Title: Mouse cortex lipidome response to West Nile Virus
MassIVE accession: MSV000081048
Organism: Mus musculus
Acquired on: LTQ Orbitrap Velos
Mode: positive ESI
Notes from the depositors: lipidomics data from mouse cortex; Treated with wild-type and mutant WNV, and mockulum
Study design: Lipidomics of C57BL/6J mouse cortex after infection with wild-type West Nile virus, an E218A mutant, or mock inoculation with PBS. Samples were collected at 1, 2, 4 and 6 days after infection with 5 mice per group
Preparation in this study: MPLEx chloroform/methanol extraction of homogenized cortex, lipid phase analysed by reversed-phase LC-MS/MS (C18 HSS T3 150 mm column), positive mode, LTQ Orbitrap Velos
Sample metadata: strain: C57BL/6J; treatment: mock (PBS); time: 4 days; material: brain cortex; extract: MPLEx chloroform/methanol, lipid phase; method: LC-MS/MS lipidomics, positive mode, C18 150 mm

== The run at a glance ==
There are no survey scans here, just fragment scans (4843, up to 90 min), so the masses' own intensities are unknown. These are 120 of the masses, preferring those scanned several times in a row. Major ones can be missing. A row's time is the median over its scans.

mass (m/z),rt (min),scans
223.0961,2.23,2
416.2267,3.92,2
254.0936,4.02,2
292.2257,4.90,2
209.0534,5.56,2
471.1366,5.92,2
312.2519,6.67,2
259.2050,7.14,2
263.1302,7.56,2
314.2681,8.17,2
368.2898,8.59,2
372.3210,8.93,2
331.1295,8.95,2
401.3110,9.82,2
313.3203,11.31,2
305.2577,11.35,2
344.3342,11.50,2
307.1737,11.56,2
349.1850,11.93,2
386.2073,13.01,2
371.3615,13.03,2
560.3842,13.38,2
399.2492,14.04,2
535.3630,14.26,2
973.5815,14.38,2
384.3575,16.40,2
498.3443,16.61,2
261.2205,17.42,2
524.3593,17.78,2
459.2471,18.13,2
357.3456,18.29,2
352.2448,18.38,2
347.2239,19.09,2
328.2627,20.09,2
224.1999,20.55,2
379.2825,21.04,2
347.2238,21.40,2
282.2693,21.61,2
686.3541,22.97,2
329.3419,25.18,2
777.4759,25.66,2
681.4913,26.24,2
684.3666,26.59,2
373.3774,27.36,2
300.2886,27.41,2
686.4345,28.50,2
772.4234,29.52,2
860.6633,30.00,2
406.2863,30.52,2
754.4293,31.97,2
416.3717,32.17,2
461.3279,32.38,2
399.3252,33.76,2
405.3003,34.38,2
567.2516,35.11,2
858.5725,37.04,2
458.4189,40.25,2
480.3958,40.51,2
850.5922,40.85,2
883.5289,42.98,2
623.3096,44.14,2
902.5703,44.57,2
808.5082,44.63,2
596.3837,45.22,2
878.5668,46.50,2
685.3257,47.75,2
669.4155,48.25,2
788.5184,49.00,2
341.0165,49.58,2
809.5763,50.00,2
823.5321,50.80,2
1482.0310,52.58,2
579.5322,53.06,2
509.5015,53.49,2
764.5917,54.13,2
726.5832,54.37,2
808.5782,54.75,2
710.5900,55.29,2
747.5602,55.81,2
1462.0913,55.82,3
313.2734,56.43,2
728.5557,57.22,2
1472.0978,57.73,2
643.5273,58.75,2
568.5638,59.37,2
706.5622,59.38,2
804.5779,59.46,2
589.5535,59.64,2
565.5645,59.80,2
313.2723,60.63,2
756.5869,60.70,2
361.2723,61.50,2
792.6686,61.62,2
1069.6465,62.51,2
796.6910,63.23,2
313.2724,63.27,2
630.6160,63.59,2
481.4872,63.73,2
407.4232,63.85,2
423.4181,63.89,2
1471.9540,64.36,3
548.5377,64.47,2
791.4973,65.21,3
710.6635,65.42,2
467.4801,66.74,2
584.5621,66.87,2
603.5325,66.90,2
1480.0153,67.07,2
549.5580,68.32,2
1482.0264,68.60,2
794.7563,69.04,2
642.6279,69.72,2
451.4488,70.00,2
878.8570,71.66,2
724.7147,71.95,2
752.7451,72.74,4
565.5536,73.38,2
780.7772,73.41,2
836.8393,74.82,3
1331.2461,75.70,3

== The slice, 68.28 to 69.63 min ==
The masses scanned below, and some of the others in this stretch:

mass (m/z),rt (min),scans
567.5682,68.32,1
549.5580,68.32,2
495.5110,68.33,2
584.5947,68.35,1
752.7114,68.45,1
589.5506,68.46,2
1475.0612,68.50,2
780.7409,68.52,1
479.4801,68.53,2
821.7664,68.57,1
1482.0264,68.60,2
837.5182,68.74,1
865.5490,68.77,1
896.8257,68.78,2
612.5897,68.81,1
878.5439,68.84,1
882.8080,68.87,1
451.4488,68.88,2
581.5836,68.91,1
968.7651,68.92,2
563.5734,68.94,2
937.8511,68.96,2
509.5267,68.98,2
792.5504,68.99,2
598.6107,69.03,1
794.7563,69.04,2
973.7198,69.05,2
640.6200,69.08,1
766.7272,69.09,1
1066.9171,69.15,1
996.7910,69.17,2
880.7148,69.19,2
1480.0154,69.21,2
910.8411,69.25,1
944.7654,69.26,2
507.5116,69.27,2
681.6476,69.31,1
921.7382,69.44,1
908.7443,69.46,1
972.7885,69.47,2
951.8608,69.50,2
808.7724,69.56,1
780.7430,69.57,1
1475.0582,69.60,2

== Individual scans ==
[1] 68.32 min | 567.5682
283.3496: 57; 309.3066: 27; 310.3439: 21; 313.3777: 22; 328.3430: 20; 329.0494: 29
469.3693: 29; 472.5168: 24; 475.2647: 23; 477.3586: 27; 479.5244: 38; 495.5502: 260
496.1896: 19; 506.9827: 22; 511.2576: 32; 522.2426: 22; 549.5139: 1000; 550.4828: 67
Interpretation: Ion formula probably C37H75O3+. A better scan would help confirm this.

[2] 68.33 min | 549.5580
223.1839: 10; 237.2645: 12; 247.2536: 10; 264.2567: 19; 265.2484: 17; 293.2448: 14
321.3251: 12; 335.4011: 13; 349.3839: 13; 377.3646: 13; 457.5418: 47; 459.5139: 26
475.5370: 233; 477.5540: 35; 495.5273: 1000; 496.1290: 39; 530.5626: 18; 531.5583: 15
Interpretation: Likely inorganic or metal-containing ion.

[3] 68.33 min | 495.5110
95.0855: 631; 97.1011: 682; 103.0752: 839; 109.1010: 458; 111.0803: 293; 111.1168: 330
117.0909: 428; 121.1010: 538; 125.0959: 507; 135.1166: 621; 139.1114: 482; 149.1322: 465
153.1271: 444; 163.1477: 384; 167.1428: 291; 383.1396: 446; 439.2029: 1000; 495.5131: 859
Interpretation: Ion formula probably C33H67O2+.
Annotated peaks: 495.5131 = C33H67O2+ precursor; 167.1428 = C11H19O+; 163.1477 = C12H19+; 153.1271 = C10H17O+; 149.1322 = C11H17+; 139.1114 = C9H15O+; 135.1166 = C10H15+; 125.0959 = C8H13O+; 121.1010 = C9H13+; 117.0909 = C6H13O2+; 111.1168 = C8H15+; 111.0803 = C7H11O+; 109.1010 = C8H13+; 103.0752 = C5H11O2+; 97.1011 = C7H13+; 95.0855 = C7H11+

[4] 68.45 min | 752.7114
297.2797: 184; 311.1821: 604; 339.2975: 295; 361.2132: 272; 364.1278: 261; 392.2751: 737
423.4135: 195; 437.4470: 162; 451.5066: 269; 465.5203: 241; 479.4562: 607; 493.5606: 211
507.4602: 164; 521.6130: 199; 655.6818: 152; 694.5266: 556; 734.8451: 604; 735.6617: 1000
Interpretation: Ion formula probably C47H94NO5+. A better scan would help confirm this.

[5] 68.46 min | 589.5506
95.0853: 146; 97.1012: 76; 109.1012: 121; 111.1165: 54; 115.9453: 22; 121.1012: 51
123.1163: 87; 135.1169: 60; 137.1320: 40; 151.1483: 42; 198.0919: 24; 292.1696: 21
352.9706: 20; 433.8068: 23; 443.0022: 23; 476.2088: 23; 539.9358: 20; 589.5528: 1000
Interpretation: Ion formula probably C37H74NaO3+. This ion alone may not settle the call.
Annotated peaks: 589.5528 = C37H74NaO3+ precursor; 151.1483 = C11H19+; 137.1320 = C10H17+; 135.1169 = C10H15+; 123.1163 = C9H15+; 121.1012 = C9H13+; 111.1165 = C8H15+; 109.1012 = C8H13+; 97.1012 = C7H13+; 95.0853 = C7H11+

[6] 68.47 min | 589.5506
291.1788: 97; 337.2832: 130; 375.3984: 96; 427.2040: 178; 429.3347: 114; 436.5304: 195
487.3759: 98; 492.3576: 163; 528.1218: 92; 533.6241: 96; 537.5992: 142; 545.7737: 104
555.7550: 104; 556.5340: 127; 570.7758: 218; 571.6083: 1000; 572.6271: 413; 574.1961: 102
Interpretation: Ion formula probably C37H74NaO3+. This ion alone may not settle the call.

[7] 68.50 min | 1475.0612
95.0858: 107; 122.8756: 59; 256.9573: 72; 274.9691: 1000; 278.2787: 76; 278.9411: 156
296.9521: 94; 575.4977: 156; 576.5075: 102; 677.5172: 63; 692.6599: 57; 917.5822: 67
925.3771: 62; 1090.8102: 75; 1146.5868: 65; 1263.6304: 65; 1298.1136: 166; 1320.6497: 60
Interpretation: Ion formula probably C81H154NO17P2+. Likely class: Glycerophospholipids.
Annotated peaks: 95.0858 = C7H11+

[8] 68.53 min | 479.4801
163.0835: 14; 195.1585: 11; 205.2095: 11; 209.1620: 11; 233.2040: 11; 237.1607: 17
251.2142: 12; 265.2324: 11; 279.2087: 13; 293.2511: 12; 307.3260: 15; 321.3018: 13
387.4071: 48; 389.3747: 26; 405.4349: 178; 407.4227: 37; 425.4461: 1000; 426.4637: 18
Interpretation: Ion formula probably C32H63O2+. A better scan would help confirm this.

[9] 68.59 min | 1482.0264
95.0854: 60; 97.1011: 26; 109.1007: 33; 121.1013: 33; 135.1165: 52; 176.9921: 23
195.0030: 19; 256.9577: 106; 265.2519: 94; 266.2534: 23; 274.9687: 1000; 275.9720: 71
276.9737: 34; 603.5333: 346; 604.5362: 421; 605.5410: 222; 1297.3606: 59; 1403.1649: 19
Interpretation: Ion formula probably C81H150NaO17P2+. Likely class: Glycerophospholipids. What was isolated is the M+2 isotope of that ion.

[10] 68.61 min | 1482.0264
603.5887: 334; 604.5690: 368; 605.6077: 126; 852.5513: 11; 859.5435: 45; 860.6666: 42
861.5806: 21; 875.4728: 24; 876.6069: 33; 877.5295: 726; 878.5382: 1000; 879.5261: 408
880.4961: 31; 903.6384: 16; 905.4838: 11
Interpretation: Ion formula probably C81H150NaO17P2+. What was isolated is the M+2 isotope of that ion.

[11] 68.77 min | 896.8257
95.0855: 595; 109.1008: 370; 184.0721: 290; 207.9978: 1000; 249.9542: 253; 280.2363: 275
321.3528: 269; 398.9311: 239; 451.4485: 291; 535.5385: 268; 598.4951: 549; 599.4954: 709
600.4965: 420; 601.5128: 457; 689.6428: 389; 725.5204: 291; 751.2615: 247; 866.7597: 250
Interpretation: By mass alone: 109.1008 C8H13+, 95.0855 C7H11+. No formula scored well. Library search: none.

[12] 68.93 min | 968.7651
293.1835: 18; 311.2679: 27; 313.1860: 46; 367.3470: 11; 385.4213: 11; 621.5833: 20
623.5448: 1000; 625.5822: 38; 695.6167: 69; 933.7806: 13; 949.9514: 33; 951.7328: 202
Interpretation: Ion formula probably C63H102NO6+.
Annotated peaks: 695.6167 = C43H83O6+

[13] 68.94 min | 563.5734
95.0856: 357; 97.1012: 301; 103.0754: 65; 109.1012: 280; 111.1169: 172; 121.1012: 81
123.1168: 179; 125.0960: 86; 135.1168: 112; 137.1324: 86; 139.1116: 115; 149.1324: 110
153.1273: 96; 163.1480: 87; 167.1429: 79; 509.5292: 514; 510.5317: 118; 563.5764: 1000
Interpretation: Ion formula probably C38H75O2+. This ion alone may not settle the call.
Annotated peaks: 563.5764 = C38H75O2+ precursor; 509.5292 = C34H69O2+ (C4H6 lost); 167.1429 = C11H19O+; 163.1480 = C12H19+; 153.1273 = C10H17O+; 149.1324 = C11H17+; 139.1116 = C9H15O+; 137.1324 = C10H17+; 135.1168 = C10H15+; 125.0960 = C8H13O+; 123.1168 = C9H15+; 121.1012 = C9H13+; 111.1169 = C8H15+; 109.1012 = C8H13+; 103.0754 = C5H11O2+; 97.1012 = C7H13+; 95.0856 = C7H11+

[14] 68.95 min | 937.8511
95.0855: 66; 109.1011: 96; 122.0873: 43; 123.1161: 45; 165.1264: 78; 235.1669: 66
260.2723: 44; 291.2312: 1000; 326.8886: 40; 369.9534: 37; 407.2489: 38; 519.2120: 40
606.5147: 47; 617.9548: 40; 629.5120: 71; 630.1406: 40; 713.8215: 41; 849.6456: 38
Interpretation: By mass alone: 109.1011 C8H13+, 95.0855 C7H11+. No formula scored well. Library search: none.

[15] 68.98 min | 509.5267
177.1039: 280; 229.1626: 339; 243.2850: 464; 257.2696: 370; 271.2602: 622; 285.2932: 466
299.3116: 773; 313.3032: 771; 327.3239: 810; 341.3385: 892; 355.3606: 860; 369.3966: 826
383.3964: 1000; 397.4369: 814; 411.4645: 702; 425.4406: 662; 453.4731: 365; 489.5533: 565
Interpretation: Ion formula probably C34H69O2+. A better scan would help confirm this. Some main peaks are unassigned, so the spectrum may be mixed.

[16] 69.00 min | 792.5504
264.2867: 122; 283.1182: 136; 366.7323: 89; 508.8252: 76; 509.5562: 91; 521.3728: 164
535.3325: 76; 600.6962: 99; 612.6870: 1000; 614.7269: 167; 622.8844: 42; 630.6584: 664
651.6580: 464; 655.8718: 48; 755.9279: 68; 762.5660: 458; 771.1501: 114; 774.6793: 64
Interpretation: Ion formula probably C45H79NO8P+.

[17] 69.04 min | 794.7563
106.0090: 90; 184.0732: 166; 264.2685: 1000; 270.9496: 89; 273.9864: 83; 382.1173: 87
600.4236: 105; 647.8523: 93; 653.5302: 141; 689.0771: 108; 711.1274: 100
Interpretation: Ion formula probably C50H100NO5+.
Annotated peaks: 264.2685 = C18H34N+

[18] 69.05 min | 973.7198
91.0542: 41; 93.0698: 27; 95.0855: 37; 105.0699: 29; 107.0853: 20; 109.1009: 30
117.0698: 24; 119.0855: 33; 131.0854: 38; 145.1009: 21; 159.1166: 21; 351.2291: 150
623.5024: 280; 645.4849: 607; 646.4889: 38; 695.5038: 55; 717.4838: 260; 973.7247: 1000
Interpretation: Ion formula probably C63H98NaO6+.
Annotated peaks: 973.7247 = C63H98NaO6+ precursor; 717.4838 = C47H66NaO4+; 351.2291 = C22H32NaO2+; 131.0854 = C10H11+; 119.0855 = C9H11+; 109.1009 = C8H13+; 105.0699 = C8H9+; 95.0855 = C7H11+; 93.0698 = C7H9+; 91.0542 = C7H7+

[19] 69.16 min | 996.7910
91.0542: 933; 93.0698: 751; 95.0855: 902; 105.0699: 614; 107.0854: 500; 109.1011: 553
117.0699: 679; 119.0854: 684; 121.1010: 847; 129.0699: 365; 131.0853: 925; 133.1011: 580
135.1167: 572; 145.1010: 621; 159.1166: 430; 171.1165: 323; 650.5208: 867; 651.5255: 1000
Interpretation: Composition C65H104NO6+; not identified further. Likely class: Glycerolipids. What was isolated is the M+2 isotope of that ion.

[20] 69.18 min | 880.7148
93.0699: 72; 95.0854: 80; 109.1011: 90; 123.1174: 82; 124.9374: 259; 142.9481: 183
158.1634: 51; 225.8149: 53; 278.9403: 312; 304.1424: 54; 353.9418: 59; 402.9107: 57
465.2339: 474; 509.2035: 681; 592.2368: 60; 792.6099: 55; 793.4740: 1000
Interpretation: By mass alone: 123.1174 C9H15+, 109.1011 C8H13+, 95.0854 C7H11+, 93.0699 C7H9+. No formula scored well. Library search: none.

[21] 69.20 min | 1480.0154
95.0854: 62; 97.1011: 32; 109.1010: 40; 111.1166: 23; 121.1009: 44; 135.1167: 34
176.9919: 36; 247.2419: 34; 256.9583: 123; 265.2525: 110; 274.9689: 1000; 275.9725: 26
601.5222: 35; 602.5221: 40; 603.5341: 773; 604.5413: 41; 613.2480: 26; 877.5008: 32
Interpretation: C81H150NaO17P2+; most likely C81H150O17P2 as [M+Na]+. No structure assigned. Likely class: Glycerophospholipids.
Annotated peaks: 274.9689 = C3H10NaO9P2+; 265.2525 = C18H33O+; 256.9583 = C3H8NaO8P2+; 121.1009 = C9H13+; 109.1010 = C8H13+; 95.0854 = C7H11+

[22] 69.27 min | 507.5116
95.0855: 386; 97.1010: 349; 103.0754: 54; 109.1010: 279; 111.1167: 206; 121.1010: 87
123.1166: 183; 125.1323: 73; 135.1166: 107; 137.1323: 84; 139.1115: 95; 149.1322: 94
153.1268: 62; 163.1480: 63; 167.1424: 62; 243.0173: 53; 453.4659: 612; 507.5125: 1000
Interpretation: Ion formula probably C34H67O2+.
Annotated peaks: 507.5125 = C34H67O2+ precursor; 453.4659 = C30H61O2+ (C4H6 lost); 167.1424 = C11H19O+; 163.1480 = C12H19+; 153.1268 = C10H17O+; 149.1322 = C11H17+; 139.1115 = C9H15O+; 137.1323 = C10H17+; 135.1166 = C10H15+; 125.1323 = C9H17+; 123.1166 = C9H15+; 121.1010 = C9H13+; 111.1167 = C8H15+; 109.1010 = C8H13+; 103.0754 = C5H11O2+; 97.1010 = C7H13+; 95.0855 = C7H11+

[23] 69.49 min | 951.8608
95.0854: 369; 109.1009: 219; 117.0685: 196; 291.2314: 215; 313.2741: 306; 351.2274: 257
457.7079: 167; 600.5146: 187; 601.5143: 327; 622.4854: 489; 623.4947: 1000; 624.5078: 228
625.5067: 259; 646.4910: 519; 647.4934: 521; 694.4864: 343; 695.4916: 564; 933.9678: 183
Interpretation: By mass alone: 109.1009 C8H13+, 95.0854 C7H11+. No formula scored well. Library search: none.

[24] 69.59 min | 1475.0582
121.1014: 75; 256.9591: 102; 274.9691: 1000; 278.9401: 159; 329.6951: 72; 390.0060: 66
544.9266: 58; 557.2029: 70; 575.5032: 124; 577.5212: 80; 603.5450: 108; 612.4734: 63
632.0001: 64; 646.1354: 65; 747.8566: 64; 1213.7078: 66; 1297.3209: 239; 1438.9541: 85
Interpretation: Ion formula probably C81H154NO17P2+. A better scan would help confirm this.
Annotated peaks: 121.1014 = C9H13+

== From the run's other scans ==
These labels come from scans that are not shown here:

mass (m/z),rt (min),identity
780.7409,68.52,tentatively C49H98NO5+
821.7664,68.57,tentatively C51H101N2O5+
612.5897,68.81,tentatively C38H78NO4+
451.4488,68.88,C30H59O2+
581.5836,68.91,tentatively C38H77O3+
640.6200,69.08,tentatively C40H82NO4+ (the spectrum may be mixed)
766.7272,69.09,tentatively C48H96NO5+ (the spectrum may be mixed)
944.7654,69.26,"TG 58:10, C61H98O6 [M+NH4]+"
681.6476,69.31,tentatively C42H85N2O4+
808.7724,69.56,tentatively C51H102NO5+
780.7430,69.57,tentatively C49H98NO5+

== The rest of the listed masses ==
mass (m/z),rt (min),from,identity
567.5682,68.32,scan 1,tentatively C37H75O3+
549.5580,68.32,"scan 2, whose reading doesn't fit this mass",unassigned
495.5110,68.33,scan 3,tentatively C33H67O2+
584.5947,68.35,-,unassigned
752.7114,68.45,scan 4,tentatively C47H94NO5+
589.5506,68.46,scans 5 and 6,tentatively C37H74NaO3+
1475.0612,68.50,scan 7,tentatively C81H154NO17P2+
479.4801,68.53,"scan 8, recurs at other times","tentatively C32H63O2+ (perhaps background, or a peak's tail)"
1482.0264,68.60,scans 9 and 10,perhaps an isotope peak of C81H150NaO17P2+
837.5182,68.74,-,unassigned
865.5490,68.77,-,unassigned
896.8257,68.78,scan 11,unassigned
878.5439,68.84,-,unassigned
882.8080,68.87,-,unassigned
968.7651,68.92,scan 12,tentatively C63H102NO6+
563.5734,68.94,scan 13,tentatively C38H75O2+
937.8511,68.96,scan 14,unassigned
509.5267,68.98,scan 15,tentatively C34H69O2+ (the spectrum may be mixed)
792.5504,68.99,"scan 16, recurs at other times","tentatively C45H79NO8P+ (perhaps background, or a peak's tail)"
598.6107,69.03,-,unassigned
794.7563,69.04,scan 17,tentatively C50H100NO5+
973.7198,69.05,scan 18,tentatively C63H98NaO6+
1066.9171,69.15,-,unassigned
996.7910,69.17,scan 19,perhaps an isotope peak of C65H104NO6+
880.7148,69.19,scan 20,unassigned
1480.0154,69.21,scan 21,probably C81H150O17P2 [M+Na]+
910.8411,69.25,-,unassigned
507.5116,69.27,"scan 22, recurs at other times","tentatively C34H67O2+ (perhaps background, or a peak's tail)"
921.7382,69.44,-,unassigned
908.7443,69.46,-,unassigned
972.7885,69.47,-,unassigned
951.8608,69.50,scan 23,unassigned
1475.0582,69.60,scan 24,tentatively C81H154NO17P2+